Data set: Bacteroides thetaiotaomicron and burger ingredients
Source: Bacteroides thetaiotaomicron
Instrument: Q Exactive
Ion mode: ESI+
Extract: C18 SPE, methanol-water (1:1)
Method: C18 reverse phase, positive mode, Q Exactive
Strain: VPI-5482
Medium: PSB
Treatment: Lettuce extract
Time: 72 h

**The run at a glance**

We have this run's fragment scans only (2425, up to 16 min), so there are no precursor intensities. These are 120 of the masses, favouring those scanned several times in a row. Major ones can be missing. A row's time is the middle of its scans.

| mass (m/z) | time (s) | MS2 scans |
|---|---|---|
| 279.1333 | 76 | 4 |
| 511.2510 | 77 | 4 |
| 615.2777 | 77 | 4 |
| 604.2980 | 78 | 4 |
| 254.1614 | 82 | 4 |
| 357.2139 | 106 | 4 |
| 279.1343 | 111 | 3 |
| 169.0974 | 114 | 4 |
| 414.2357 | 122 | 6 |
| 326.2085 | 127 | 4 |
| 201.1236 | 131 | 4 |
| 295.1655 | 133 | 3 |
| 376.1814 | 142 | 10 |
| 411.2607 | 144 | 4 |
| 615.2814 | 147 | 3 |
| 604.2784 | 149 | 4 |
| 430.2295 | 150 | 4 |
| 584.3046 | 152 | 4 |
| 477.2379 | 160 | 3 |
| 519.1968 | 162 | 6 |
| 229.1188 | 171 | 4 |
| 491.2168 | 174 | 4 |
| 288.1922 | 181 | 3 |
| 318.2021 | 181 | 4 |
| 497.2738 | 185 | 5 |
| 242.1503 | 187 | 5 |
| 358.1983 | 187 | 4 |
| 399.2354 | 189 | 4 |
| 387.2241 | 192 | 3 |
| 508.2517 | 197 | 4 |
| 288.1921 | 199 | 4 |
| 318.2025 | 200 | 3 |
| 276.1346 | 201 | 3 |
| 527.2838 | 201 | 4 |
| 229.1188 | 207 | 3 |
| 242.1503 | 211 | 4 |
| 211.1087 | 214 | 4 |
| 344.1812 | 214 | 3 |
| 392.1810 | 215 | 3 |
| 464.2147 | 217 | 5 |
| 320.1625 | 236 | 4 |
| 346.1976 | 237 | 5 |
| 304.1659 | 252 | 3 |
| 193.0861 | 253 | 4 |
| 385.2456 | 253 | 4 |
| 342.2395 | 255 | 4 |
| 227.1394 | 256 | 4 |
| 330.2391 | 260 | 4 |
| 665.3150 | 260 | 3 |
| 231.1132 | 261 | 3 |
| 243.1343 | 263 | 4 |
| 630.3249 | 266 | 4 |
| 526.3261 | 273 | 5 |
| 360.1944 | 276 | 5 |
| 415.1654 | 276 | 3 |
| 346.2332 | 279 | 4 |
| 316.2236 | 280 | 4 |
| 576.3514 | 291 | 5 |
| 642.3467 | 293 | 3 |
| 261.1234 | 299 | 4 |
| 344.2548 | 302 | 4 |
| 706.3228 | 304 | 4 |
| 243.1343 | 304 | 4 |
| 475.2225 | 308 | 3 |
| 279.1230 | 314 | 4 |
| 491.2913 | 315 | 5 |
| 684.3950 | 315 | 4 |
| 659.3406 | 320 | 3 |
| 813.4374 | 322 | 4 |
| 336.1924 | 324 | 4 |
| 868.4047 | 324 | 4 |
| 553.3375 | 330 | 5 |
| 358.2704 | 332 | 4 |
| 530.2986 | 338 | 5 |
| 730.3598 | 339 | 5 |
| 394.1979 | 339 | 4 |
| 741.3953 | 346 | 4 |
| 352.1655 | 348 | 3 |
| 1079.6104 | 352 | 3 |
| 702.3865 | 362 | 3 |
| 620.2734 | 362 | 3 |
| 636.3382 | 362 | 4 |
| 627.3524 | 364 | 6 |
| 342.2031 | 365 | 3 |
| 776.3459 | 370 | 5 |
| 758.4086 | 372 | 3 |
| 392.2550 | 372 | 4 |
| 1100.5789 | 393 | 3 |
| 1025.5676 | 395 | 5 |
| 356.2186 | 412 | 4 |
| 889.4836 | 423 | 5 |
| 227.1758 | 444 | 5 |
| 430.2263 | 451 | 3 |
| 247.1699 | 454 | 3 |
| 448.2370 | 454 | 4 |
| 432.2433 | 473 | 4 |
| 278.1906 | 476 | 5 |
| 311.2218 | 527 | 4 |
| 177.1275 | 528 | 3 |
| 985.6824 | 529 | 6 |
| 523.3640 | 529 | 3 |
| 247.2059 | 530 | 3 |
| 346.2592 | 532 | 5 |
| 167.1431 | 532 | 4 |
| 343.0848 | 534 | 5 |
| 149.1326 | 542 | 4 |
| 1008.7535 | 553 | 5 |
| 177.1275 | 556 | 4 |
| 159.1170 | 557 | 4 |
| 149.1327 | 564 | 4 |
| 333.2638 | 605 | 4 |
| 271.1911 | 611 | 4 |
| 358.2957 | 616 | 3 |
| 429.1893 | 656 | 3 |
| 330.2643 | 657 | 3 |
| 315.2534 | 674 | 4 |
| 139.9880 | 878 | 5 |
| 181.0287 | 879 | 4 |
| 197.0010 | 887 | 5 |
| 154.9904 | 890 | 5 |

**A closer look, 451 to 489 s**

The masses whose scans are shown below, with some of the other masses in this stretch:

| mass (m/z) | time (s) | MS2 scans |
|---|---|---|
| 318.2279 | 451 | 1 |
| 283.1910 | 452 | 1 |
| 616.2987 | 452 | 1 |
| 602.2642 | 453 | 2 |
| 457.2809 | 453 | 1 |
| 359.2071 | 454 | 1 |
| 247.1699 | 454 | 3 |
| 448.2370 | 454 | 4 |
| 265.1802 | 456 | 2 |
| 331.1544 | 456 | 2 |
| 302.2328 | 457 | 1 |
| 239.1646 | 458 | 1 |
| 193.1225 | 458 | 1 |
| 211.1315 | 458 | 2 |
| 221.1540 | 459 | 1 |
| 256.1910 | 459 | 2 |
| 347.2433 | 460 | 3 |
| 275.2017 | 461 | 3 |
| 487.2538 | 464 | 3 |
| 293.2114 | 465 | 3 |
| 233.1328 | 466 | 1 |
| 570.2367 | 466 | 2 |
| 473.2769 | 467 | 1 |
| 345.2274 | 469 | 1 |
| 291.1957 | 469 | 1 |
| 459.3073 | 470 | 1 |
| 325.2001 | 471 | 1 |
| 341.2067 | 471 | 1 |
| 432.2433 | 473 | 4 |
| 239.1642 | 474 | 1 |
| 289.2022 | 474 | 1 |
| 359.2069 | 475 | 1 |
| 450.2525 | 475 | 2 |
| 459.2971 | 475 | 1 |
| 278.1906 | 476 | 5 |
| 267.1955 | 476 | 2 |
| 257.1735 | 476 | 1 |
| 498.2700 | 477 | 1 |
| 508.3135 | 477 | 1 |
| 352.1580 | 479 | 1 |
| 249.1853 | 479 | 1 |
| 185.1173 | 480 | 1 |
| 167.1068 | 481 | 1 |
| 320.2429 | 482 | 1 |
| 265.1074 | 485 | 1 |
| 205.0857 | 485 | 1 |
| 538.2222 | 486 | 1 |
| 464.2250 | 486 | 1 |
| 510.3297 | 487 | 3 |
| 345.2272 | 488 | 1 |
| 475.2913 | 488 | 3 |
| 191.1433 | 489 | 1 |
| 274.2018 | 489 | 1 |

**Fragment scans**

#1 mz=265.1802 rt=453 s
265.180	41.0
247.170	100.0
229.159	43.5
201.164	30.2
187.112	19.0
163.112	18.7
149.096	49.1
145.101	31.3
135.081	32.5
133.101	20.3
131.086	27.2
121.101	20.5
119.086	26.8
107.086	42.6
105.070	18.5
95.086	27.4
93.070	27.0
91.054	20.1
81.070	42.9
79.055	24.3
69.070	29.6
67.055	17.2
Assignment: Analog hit: FA 18:2;O3 | [M+H-2H2O]+ | delta -28.0313 | -C2H4. Ion formula C16H25O3+. The link is tentative.
Assigned peaks:
- 67.055 C5H7+
- 69.070 C5H9+
- 79.055 C6H7+
- 81.070 C6H9+
- 91.054 C7H7+
- 93.070 C7H9+
- 95.086 C7H11+
- 105.070 C8H9+
- 107.086 C8H11+
- 119.086 C9H11+
- 121.101 C9H13+
- 131.086 C10H11+
- 133.101 C10H13+
- 135.081 C9H11O+
- 145.101 C11H13+
- 149.096 C10H13O+
- 163.112 C11H15O+
- 201.164 C15H21+ (CH2O2 + H2O lost)
- 229.159 C16H21O+ (2 H2O lost)
- 247.170 C16H23O2+ (H2O lost)
- 265.180 C16H25O3+ (precursor)

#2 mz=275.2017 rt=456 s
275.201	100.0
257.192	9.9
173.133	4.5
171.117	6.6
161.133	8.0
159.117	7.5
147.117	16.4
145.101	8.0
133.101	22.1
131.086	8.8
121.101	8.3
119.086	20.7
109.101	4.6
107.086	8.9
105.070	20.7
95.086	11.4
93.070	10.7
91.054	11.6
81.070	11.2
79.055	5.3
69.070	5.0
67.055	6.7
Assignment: Composition C18H27O2+; not identified further. Class: Fatty Acyls.
Assigned peaks:
- 67.055 C5H7+
- 69.070 C5H9+
- 79.055 C6H7+
- 81.070 C6H9+
- 91.054 C7H7+
- 93.070 C7H9+
- 95.086 C7H11+
- 105.070 C8H9+
- 107.086 C8H11+
- 109.101 C8H13+
- 119.086 C9H11+
- 121.101 C9H13+
- 131.086 C10H11+
- 133.101 C10H13+
- 145.101 C11H13+
- 147.117 C11H15+
- 159.117 C12H15+
- 161.133 C12H17+
- 171.117 C13H15+
- 173.133 C13H17+
- 275.201 C18H27O2+ (precursor)

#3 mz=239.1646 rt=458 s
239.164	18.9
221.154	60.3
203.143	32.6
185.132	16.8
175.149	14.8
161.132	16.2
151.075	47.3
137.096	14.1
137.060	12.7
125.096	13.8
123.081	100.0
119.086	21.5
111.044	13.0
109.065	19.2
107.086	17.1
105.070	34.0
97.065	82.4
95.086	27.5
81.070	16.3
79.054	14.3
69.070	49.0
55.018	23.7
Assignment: Level 3: related to the [M+H-H2O]+ ion of 5-hydroxyculmorin, CC1(C)C(O)CCC2(C)C3C(O)CC2(C)C(O)C31, with +O -CH2 (+1.9793 Da). That gives C14H23O3+. The link is tentative.
Assigned peaks:
- 69.070 C5H9+
- 79.054 C6H7+
- 81.070 C6H9+
- 95.086 C7H11+
- 97.065 C6H9O+
- 105.070 C8H9+
- 107.086 C8H11+
- 109.065 C7H9O+
- 111.044 C6H7O2+
- 119.086 C9H11+
- 123.081 C8H11O+
- 125.096 C8H13O+
- 137.060 C8H9O2+
- 137.096 C9H13O+
- 151.075 C9H11O2+ (C5H12O lost)
- 161.132 C12H17+ (C2H6O3 lost)
- 175.149 C13H19+ (CH2O2 + H2O lost)
- 203.143 C14H19O+ (2 H2O lost)
- 221.154 C14H21O2+ (H2O lost)
- 239.164 C14H23O3+ (precursor)

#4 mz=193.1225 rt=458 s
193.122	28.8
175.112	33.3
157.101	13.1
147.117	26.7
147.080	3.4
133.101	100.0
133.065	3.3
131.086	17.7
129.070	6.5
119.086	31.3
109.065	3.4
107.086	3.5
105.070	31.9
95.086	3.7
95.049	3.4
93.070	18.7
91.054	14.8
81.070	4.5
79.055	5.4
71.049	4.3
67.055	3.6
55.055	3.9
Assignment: Composition C12H17O2+; not identified further.
Assigned peaks:
- 71.049 C4H7O+
- 79.055 C6H7+
- 81.070 C6H9+
- 91.054 C7H7+
- 93.070 C7H9+
- 105.070 C8H9+ (C4H8O2 lost)
- 119.086 C9H11+ (C3H6O2 lost)
- 129.070 C10H9+
- 131.086 C10H11+ (C2H6O2 lost)
- 133.101 C10H13+ (C2H4O2 lost)
- 147.117 C11H15+ (CH2O2 lost)
- 157.101 C12H13+ (2 H2O lost)
- 175.112 C12H15O+ (H2O lost)
- 193.122 C12H17O2+ (precursor)

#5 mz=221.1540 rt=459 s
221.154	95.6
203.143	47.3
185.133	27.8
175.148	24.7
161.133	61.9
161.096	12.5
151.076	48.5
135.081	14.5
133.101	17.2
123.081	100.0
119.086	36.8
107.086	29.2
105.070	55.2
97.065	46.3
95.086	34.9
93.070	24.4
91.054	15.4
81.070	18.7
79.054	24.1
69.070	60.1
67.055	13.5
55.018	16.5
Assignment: Composition C14H21O2+; not identified further.
Assigned peaks:
- 55.018 C3H3O+
- 67.055 C5H7+
- 69.070 C5H9+
- 79.054 C6H7+
- 81.070 C6H9+
- 91.054 C7H7+
- 93.070 C7H9+
- 95.086 C7H11+
- 97.065 C6H9O+
- 105.070 C8H9+
- 107.086 C8H11+
- 119.086 C9H11+
- 123.081 C8H11O+ (C6H10O lost)
- 133.101 C10H13+ (C4H8O2 lost)
- 135.081 C9H11O+ (C5H10O lost)
- 151.076 C9H11O2+ (C5H10 lost)
- 161.096 C11H13O+ (C3H8O lost)
- 161.133 C12H17+ (C2H4O2 lost)
- 175.148 C13H19+ (CH2O2 lost)
- 185.133 C14H17+ (2 H2O lost)
- 203.143 C14H19O+ (H2O lost)
- 221.154 C14H21O2+ (precursor)

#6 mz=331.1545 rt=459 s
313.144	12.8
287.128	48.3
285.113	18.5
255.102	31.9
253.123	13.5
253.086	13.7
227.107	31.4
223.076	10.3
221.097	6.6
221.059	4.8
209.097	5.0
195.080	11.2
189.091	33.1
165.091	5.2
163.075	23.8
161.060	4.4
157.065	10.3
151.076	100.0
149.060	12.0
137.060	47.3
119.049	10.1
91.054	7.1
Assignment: Composition C19H23O5+; not identified further.
Assigned peaks:
- 91.054 C7H7+
- 119.049 C8H7O+
- 137.060 C8H9O2+
- 149.060 C9H9O2+
- 151.076 C9H11O2+
- 157.065 C11H9O+
- 161.060 C10H9O2+
- 163.075 C10H11O2+
- 165.091 C10H13O2+
- 189.091 C12H13O2+
- 195.080 C14H11O+
- 209.097 C15H13O+
- 221.097 C16H13O+
- 227.107 C15H15O2+
- 253.086 C16H13O3+
- 253.123 C17H17O2+ (C2H6O3 lost)
- 255.102 C16H15O3+ (C3H8O2 lost)
- 285.113 C17H17O4+ (C2H6O lost)
- 287.128 C17H19O4+ (C2H4O lost)
- 313.144 C19H21O4+ (H2O lost)

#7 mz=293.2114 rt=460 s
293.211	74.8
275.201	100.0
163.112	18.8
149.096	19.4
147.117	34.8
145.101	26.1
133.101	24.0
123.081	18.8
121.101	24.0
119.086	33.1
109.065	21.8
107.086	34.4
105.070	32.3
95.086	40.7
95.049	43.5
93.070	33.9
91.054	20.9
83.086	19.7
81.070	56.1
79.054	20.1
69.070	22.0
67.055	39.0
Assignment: Composition C18H29O3+; not identified further. Class: Fatty Acyls.
Assigned peaks:
- 67.055 C5H7+
- 69.070 C5H9+
- 79.054 C6H7+
- 81.070 C6H9+
- 83.086 C6H11+
- 91.054 C7H7+
- 93.070 C7H9+
- 95.049 C6H7O+
- 95.086 C7H11+
- 105.070 C8H9+
- 107.086 C8H11+
- 109.065 C7H9O+
- 119.086 C9H11+
- 121.101 C9H13+
- 123.081 C8H11O+
- 133.101 C10H13+
- 145.101 C11H13+
- 147.117 C11H15+
- 149.096 C10H13O+
- 163.112 C11H15O+
- 275.201 C18H27O2+ (H2O lost)
- 293.211 C18H29O3+ (precursor)

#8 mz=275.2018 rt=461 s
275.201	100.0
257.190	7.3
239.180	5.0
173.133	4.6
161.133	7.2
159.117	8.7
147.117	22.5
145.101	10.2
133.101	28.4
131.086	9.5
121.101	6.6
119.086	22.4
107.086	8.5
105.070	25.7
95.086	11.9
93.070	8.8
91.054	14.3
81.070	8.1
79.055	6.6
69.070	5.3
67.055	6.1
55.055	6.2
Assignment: Composition C18H27O2+; not identified further. Class: Fatty Acyls.
Assigned peaks:
- 55.055 C4H7+
- 67.055 C5H7+
- 69.070 C5H9+
- 79.055 C6H7+
- 81.070 C6H9+
- 91.054 C7H7+
- 93.070 C7H9+
- 95.086 C7H11+
- 105.070 C8H9+
- 107.086 C8H11+
- 119.086 C9H11+
- 121.101 C9H13+
- 131.086 C10H11+
- 133.101 C10H13+
- 145.101 C11H13+
- 147.117 C11H15+
- 159.117 C12H15+
- 161.133 C12H17+
- 173.133 C13H17+
- 239.180 C18H23+ (2 H2O lost)
- 257.190 C18H25O+ (H2O lost)
- 275.201 C18H27O2+ (precursor)

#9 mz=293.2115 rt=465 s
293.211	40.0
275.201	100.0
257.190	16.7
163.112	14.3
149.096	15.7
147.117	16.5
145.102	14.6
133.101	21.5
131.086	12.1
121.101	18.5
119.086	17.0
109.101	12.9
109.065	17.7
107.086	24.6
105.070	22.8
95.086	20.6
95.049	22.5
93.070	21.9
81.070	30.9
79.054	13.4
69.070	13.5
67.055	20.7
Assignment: Composition C18H29O3+; not identified further. Class: Fatty Acyls.
Assigned peaks:
- 67.055 C5H7+
- 69.070 C5H9+
- 79.054 C6H7+
- 81.070 C6H9+
- 93.070 C7H9+
- 95.049 C6H7O+
- 95.086 C7H11+
- 105.070 C8H9+
- 107.086 C8H11+
- 109.065 C7H9O+
- 109.101 C8H13+
- 119.086 C9H11+
- 121.101 C9H13+
- 131.086 C10H11+
- 133.101 C10H13+
- 145.102 C11H13+
- 147.117 C11H15+
- 149.096 C10H13O+
- 163.112 C11H15O+
- 257.190 C18H25O+ (2 H2O lost)
- 275.201 C18H27O2+ (H2O lost)
- 293.211 C18H29O3+ (precursor)

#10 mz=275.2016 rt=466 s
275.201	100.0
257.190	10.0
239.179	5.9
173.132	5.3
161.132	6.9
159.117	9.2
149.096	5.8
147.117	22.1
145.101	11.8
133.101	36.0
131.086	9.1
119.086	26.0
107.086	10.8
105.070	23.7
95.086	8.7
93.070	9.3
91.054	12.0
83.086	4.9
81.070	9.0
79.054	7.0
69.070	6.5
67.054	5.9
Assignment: Composition C18H27O2+; not identified further. Class: Fatty Acyls.
Assigned peaks:
- 67.054 C5H7+
- 69.070 C5H9+
- 79.054 C6H7+
- 81.070 C6H9+
- 83.086 C6H11+
- 91.054 C7H7+
- 93.070 C7H9+
- 95.086 C7H11+
- 105.070 C8H9+
- 107.086 C8H11+
- 119.086 C9H11+
- 131.086 C10H11+
- 133.101 C10H13+
- 145.101 C11H13+
- 147.117 C11H15+
- 149.096 C10H13O+
- 159.117 C12H15+
- 161.132 C12H17+
- 173.132 C13H17+
- 239.179 C18H23+ (2 H2O lost)
- 257.190 C18H25O+ (H2O lost)
- 275.201 C18H27O2+ (precursor)

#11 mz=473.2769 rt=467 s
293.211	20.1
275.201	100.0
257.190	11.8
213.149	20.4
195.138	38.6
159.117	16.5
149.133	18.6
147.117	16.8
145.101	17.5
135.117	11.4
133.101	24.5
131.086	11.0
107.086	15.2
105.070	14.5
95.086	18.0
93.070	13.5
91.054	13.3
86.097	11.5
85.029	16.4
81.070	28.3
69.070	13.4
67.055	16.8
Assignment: By mass alone: 159.117 C12H15+, 149.133 C11H17+, 147.117 C11H15+, 145.101 C11H13+, 135.117 C10H15+, 133.101 C10H13+, 131.086 C10H11+, 107.086 C8H11+, 105.070 C8H9+, 95.086 C7H11+, 93.070 C7H9+, 91.054 C7H7+, 86.097 C5H12N+, 85.029 C4H5O2+, 81.070 C6H9+, 69.070 C5H9+, 67.055 C5H7+. Ranked ion formulas (unconfirmed): C25H37N4O5+ 0.15. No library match.

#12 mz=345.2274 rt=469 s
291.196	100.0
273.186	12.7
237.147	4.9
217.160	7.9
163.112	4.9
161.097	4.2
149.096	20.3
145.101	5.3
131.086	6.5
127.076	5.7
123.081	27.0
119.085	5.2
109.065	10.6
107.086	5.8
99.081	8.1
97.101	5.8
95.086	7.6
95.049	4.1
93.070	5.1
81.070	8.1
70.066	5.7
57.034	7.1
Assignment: C18H33O6+; most likely C18H32O6 as [M+H]+. No structure assigned.
Assigned peaks:
- 57.034 C3H5O+
- 81.070 C6H9+
- 93.070 C7H9+
- 95.049 C6H7O+
- 95.086 C7H11+
- 97.101 C7H13+
- 99.081 C6H11O+
- 107.086 C8H11+
- 109.065 C7H9O+
- 119.085 C9H11+
- 123.081 C8H11O+
- 127.076 C7H11O2+
- 131.086 C10H11+
- 145.101 C11H13+
- 149.096 C10H13O+
- 161.097 C11H13O+
- 163.112 C11H15O+
- 217.160 C15H21O+
- 273.186 C18H25O2+
- 291.196 C18H27O3+ (3 H2O lost)
Candidates for C18H32O6 [M+H]+, with the chance of each:
- 0.08 delta14-9-PhytoF, CCC(O)C=CC(O)C1CC(O)C(CCCCCCCC(=O)O)O1
- 0.05 FA 18:2+4O, CCC(O)C1CC(O)C(C=CC(O)CCCCCCCC(=O)O)O1
- 0.04 delta14-10-PhytoF, CCC(O)C=CC1OC(C(O)CCCCCCCC(=O)O)CC1O
- 0.83 not listed

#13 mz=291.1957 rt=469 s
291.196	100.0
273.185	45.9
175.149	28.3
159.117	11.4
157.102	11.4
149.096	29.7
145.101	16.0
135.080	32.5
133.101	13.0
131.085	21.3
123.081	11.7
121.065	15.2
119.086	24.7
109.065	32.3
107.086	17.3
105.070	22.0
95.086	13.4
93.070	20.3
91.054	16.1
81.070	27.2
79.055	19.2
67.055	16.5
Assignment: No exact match. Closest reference: FA 18:2;O3 ([M+H-2H2O]+ 293.2111), shifted by -2.0157 (-H2). Ion formula C18H27O3+. The scaffold is a hypothesis.
Assigned peaks:
- 67.055 C5H7+
- 79.055 C6H7+
- 81.070 C6H9+
- 91.054 C7H7+
- 93.070 C7H9+
- 95.086 C7H11+
- 105.070 C8H9+
- 107.086 C8H11+
- 109.065 C7H9O+
- 119.086 C9H11+
- 121.065 C8H9O+
- 123.081 C8H11O+
- 131.085 C10H11+
- 133.101 C10H13+
- 135.080 C9H11O+
- 145.101 C11H13+
- 149.096 C10H13O+
- 157.102 C12H13+
- 159.117 C12H15+
- 273.185 C18H25O2+ (H2O lost)
- 291.196 C18H27O3+ (precursor)

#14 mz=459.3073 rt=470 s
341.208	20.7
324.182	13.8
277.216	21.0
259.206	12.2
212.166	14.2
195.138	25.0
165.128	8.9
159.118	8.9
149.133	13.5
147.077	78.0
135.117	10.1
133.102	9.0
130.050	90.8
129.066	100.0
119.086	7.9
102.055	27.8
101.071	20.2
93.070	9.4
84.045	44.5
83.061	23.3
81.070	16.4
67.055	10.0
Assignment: C23H43N2O7+; most likely C23H42N2O7 as [M+H]+. No structure assigned. Class: Carboxylic acids and derivatives.
Assigned peaks:
- 67.055 C5H7+
- 81.070 C6H9+
- 83.061 C4H7N2+
- 84.045 C4H6NO+
- 93.070 C7H9+
- 101.071 C4H9N2O+
- 102.055 C4H8NO2+
- 119.086 C9H11+
- 129.066 C5H9N2O2+
- 130.050 C5H8NO3+
- 133.102 C10H13+
- 135.117 C10H15+
- 147.077 C5H11N2O3+
- 149.133 C11H17+
- 159.118 C12H15+
- 165.128 C11H17O+
- 195.138 C12H19O2+
- 212.166 C12H22NO2+
- 277.216 C18H29O2+
- 341.208 C17H29N2O5+

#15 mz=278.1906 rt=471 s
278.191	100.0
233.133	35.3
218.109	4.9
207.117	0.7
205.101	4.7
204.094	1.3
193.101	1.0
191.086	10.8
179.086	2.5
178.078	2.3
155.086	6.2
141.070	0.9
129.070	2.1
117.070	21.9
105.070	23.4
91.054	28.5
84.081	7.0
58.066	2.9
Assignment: [M+H]+, C20H23N, C(C=C1c2ccccc2CCc2ccccc21)CN(C)C, Amitriptyline [level 2]. (Benzenoids > Dibenzocycloheptenes).
Assigned peaks:
- 58.066 C3H8N+ dimethyliminium
- 84.081 C5H10N+
- 91.054 C7H7+ benzyl/tropylium
- 105.070 C8H9+
- 117.070 C9H9+
- 129.070 C10H9+
- 141.070 C11H9+
- 155.086 C12H11+
- 179.086 C14H11+ (C6H13N lost)
- 191.086 C15H11+ (C5H13N lost)
- 193.101 C15H13+ (C5H11N lost)
- 205.101 C16H13+ (piece *C=C1c2ccccc2CCc2ccccc21)
- 207.117 C16H15+ (piece *C=C1c2ccccc2CCc2ccccc21)
- 218.109 C17H14+•
- 233.133 C18H17+ (C2H7N lost)
- 278.191 C20H24N+ (precursor)

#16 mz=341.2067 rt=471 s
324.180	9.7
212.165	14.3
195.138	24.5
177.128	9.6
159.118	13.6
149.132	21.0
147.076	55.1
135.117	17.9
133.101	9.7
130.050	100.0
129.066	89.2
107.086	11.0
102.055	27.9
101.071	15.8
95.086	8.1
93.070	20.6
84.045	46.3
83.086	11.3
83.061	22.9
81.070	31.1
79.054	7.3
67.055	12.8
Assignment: Composition C17H29N2O5+; not identified further. Class: Carboxylic acids and derivatives.
Assigned peaks:
- 67.055 C5H7+
- 79.054 C6H7+
- 81.070 C6H9+
- 83.061 C4H7N2+
- 83.086 C6H11+
- 84.045 C4H6NO+
- 93.070 C7H9+
- 95.086 C7H11+
- 101.071 C4H9N2O+
- 102.055 C4H8NO2+
- 107.086 C8H11+
- 129.066 C5H9N2O2+
- 130.050 C5H8NO3+
- 133.101 C10H13+
- 135.117 C10H15+
- 147.076 C5H11N2O3+
- 149.132 C11H17+
- 159.118 C12H15+
- 177.128 C12H17O+
- 195.138 C12H19O2+
- 212.165 C12H22NO2+
- 324.180 C17H26NO5+ (NH3 lost)

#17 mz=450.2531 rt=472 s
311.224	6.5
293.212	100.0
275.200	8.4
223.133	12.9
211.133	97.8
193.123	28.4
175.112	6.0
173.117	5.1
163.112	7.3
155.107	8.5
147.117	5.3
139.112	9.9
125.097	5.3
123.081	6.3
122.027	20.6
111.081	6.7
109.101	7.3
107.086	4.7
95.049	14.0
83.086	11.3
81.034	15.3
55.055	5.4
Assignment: C21H40NO7S+; most likely C21H39NO7S as [M+H]+. No structure assigned.
Assigned peaks:
- 55.055 C4H7+
- 81.034 C5H5O+
- 83.086 C6H11+
- 95.049 C6H7O+
- 107.086 C8H11+
- 109.101 C8H13+
- 111.081 C7H11O+
- 122.027 C3H8NO2S+
- 123.081 C8H11O+
- 125.097 C8H13O+
- 139.112 C9H15O+
- 147.117 C11H15+
- 155.107 C9H15O2+
- 163.112 C11H15O+
- 173.117 C9H17O3+
- 175.112 C12H15O+
- 193.123 C12H17O2+
- 211.133 C12H19O3+
- 223.133 C13H19O3+
- 293.212 C18H29O3+

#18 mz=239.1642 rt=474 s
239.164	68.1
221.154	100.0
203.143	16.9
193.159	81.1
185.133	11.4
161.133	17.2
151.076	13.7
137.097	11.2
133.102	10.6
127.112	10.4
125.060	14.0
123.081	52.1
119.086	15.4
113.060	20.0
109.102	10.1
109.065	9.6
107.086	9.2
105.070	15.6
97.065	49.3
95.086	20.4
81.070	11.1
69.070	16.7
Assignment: Composition C14H23O3+; not identified further.
Assigned peaks:
- 69.070 C5H9+
- 81.070 C6H9+
- 95.086 C7H11+
- 97.065 C6H9O+
- 105.070 C8H9+
- 107.086 C8H11+
- 109.065 C7H9O+
- 109.102 C8H13+
- 113.060 C6H9O2+
- 119.086 C9H11+
- 123.081 C8H11O+
- 125.060 C7H9O2+
- 127.112 C8H15O+
- 133.102 C10H13+
- 137.097 C9H13O+
- 151.076 C9H11O2+ (C5H12O lost)
- 161.133 C12H17+ (C2H6O3 lost)
- 185.133 C14H17+ (3 H2O lost)
- 193.159 C13H21O+ (CH2O2 lost)
- 203.143 C14H19O+ (2 H2O lost)
- 221.154 C14H21O2+ (H2O lost)
- 239.164 C14H23O3+ (precursor)

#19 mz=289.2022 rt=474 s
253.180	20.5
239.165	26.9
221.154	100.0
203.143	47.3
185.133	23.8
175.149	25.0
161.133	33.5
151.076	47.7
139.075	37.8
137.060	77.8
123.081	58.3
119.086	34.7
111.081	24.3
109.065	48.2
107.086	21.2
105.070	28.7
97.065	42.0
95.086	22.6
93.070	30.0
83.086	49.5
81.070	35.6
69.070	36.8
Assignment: Ion C15H29O5+; neutral C14H24O4, RDBE 3; structure open.
Assigned peaks:
- 69.070 C5H9+
- 81.070 C6H9+
- 83.086 C6H11+
- 93.070 C7H9+
- 95.086 C7H11+
- 97.065 C6H9O+
- 105.070 C8H9+
- 107.086 C8H11+
- 109.065 C7H9O+
- 111.081 C7H11O+
- 119.086 C9H11+
- 123.081 C8H11O+
- 137.060 C8H9O2+
- 139.075 C8H11O2+
- 151.076 C9H11O2+
- 161.133 C12H17+
- 175.149 C13H19+
- 185.133 C14H17+
- 203.143 C14H19O+
- 221.154 C14H21O2+
- 239.165 C14H23O3+
- 253.180 C15H25O3+ (2 H2O lost)

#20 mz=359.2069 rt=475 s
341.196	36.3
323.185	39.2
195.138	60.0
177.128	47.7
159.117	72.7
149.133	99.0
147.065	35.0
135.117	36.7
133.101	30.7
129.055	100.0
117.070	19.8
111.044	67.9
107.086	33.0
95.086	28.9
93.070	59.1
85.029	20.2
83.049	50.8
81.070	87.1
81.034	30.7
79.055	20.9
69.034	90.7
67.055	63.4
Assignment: Composition C18H31O7+; not identified further.
Assigned peaks:
- 67.055 C5H7+
- 69.034 C4H5O+
- 79.055 C6H7+
- 81.034 C5H5O+
- 81.070 C6H9+
- 83.049 C5H7O+
- 85.029 C4H5O2+
- 93.070 C7H9+
- 95.086 C7H11+
- 107.086 C8H11+
- 111.044 C6H7O2+
- 117.070 C9H9+
- 129.055 C6H9O3+
- 133.101 C10H13+
- 135.117 C10H15+
- 147.065 C6H11O4+
- 149.133 C11H17+
- 159.117 C12H15+
- 177.128 C12H17O+
- 195.138 C12H19O2+
- 323.185 C18H27O5+ (2 H2O lost)
- 341.196 C18H29O6+ (H2O lost)

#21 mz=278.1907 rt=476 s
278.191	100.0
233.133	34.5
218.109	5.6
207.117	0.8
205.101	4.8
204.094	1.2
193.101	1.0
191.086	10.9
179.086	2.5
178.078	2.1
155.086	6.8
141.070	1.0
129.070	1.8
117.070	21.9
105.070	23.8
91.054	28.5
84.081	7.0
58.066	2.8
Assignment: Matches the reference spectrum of Amitriptyline. Formula C20H23N, ion [M+H]+, structure CN(C)CCC=C1c2ccccc2CCc2ccccc21. Compound class: Benzenoids / Dibenzocycloheptenes.
Assigned peaks:
- 58.066 C3H8N+ dimethyliminium
- 84.081 C5H10N+
- 91.054 C7H7+ benzyl/tropylium
- 105.070 C8H9+
- 117.070 C9H9+
- 129.070 C10H9+
- 141.070 C11H9+
- 155.086 C12H11+
- 179.086 C14H11+ (C6H13N lost)
- 191.086 C15H11+ (C5H13N lost)
- 193.101 C15H13+ (C5H11N lost)
- 205.101 C16H13+ (piece *C=C1c2ccccc2CCc2ccccc21)
- 207.117 C16H15+ (piece *C=C1c2ccccc2CCc2ccccc21)
- 218.109 C17H14+•
- 233.133 C18H17+ (C2H7N lost)
- 278.191 C20H24N+ (precursor)

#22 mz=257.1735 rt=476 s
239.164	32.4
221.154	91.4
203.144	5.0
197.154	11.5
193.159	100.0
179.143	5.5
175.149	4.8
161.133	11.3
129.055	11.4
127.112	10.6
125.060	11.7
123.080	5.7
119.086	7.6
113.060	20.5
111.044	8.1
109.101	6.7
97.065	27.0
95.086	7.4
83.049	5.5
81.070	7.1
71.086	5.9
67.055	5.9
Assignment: Precursor loses H2O to 239.164. By mass alone: 129.055 C6H9O3+, 127.112 C8H15O+, 125.060 C7H9O2+, 123.080 C8H11O+, 113.060 C6H9O2+, 111.044 C6H7O2+, 109.101 C8H13+, 97.065 C6H9O+, 95.086 C7H11+, 83.049 C5H7O+, 81.070 C6H9+, 71.086 C5H11+, 67.055 C5H7+. No confident formula. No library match.

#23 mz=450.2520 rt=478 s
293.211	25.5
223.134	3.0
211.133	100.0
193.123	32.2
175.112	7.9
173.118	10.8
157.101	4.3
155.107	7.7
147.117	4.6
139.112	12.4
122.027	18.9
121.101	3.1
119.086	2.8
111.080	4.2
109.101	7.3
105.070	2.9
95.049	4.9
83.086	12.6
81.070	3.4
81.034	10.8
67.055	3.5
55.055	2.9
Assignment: C21H40NO7S+; most likely C21H39NO7S as [M+H]+. No structure assigned.
Assigned peaks:
- 81.034 C5H5O+
- 83.086 C6H11+
- 95.049 C6H7O+
- 109.101 C8H13+
- 111.080 C7H11O+
- 122.027 C3H8NO2S+
- 139.112 C9H15O+
- 147.117 C11H15+
- 155.107 C9H15O2+
- 157.101 C12H13+
- 173.118 C9H17O3+
- 175.112 C12H15O+
- 193.123 C12H17O2+
- 211.133 C12H19O3+
- 293.211 C18H29O3+

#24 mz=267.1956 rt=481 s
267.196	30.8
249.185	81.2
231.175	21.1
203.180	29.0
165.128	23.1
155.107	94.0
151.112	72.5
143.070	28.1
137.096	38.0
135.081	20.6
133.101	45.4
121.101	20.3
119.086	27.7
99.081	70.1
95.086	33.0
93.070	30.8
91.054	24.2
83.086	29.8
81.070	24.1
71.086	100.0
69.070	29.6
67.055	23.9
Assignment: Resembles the [M+H-2H2O]+ spectrum of FA 18:2;O3 (m/z 293.2111); the precursor differs by -C2H2. That gives C16H27O3+. The formula is firmer than the structure.
Assigned peaks:
- 67.055 C5H7+
- 69.070 C5H9+
- 71.086 C5H11+
- 81.070 C6H9+
- 83.086 C6H11+
- 91.054 C7H7+
- 93.070 C7H9+
- 95.086 C7H11+
- 99.081 C6H11O+
- 119.086 C9H11+
- 121.101 C9H13+
- 133.101 C10H13+
- 135.081 C9H11O+
- 137.096 C9H13O+
- 151.112 C10H15O+
- 203.180 C15H23+ (CH2O2 + H2O lost)
- 231.175 C16H23O+ (2 H2O lost)
- 249.185 C16H25O2+ (H2O lost)
- 267.196 C16H27O3+ (precursor)

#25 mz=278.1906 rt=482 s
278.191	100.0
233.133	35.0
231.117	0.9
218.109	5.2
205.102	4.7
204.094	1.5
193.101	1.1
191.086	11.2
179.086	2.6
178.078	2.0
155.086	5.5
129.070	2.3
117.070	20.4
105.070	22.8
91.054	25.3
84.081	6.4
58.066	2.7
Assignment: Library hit: Amitriptyline; C20H23N; [M+H]+; CN(C)CCC=C1c2ccccc2CCc2ccccc21. Class: Dibenzocycloheptenes.
Assigned peaks:
- 58.066 C3H8N+ dimethyliminium
- 84.081 C5H10N+
- 91.054 C7H7+ benzyl/tropylium
- 105.070 C8H9+
- 117.070 C9H9+
- 129.070 C10H9+
- 155.086 C12H11+
- 179.086 C14H11+ (C6H13N lost)
- 191.086 C15H11+ (C5H13N lost)
- 193.101 C15H13+ (C5H11N lost)
- 205.102 C16H13+ (piece *C=C1c2ccccc2CCc2ccccc21)
- 218.109 C17H14+•
- 233.133 C18H17+ (C2H7N lost)
- 278.191 C20H24N+ (precursor)

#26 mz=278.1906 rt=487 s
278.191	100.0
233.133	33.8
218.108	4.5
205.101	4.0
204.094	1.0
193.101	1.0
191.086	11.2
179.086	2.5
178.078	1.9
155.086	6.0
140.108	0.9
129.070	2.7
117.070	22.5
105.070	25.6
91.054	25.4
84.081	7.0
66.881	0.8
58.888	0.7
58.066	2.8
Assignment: Level 2: Amitriptyline | C20H23N | [M+H]+ | CN(C)CCC=C1c2ccccc2CCc2ccccc21. (Benzenoids / Dibenzocycloheptenes).
Assigned peaks:
- 58.066 C3H8N+ dimethyliminium
- 84.081 C5H10N+
- 91.054 C7H7+ benzyl/tropylium
- 105.070 C8H9+
- 117.070 C9H9+
- 129.070 C10H9+
- 155.086 C12H11+
- 179.086 C14H11+ (C6H13N lost)
- 191.086 C15H11+ (C5H13N lost)
- 193.101 C15H13+ (C5H11N lost)
- 205.101 C16H13+ (piece *C=C1c2ccccc2CCc2ccccc21)
- 218.108 C17H14+•
- 233.133 C18H17+ (C2H7N lost)
- 278.191 C20H24N+ (precursor)

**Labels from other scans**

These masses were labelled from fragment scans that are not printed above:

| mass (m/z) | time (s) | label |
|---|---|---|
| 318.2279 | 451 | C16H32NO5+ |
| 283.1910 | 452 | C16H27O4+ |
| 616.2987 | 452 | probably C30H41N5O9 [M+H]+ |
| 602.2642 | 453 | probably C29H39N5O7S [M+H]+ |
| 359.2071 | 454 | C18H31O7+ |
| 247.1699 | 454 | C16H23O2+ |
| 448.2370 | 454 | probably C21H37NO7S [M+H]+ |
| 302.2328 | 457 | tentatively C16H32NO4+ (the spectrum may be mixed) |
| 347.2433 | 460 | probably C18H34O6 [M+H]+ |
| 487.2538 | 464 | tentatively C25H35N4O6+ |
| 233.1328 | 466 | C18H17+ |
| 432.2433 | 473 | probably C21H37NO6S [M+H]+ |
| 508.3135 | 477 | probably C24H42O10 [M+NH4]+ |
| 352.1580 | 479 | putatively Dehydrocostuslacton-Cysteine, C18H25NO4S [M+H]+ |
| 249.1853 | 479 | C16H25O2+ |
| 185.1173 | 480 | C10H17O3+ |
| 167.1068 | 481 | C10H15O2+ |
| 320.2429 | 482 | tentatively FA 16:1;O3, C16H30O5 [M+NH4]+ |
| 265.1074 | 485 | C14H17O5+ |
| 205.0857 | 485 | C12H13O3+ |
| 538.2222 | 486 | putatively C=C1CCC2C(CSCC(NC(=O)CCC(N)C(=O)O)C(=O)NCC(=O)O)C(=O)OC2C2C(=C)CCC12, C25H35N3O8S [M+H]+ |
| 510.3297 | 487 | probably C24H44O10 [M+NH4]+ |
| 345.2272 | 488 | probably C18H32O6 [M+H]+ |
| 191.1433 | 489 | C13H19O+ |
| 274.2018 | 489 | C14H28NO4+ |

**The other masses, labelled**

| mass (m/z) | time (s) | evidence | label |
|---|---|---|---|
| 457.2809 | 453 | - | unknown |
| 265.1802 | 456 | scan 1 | C16H25O3+ |
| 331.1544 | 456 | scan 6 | C19H23O5+ |
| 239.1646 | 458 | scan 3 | C14H23O3+ |
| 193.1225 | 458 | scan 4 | C12H17O2+ |
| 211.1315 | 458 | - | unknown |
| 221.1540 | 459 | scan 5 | C14H21O2+ |
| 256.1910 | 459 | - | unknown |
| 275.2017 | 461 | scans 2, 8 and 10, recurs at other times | C18H27O2+ (perhaps background, or a peak's tail) |
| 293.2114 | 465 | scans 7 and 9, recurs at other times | C18H29O3+ (perhaps background, or a peak's tail) |
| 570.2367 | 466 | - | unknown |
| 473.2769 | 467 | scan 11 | unknown |
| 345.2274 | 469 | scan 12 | probably C18H32O6 [M+H]+ |
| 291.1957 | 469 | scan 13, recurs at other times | C18H27O3+ (perhaps background, or a peak's tail) |
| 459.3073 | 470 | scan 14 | probably C23H42N2O7 [M+H]+ |
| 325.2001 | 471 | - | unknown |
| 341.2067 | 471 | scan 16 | C17H29N2O5+ |
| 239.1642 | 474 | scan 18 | C14H23O3+ |
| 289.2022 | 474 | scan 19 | C15H29O5+ |
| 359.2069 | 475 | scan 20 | C18H31O7+ |
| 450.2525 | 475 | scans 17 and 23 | probably C21H39NO7S [M+H]+ |
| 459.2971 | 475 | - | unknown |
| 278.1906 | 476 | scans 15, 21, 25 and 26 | putatively Amitriptyline, C20H23N [M+H]+ |
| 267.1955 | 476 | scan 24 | C16H27O3+ |
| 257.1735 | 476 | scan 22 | unknown |
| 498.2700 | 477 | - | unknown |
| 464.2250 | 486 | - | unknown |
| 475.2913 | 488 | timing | probably [M+H-H2O]+ of the molecule that gives 510.3297 (C24H44O10) |

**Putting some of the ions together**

- At 487 s, 2 masses probably come from one molecule, C24H44O10: 510.3297 [M+NH4]+ and 475.2913 [M+H-H2O]+.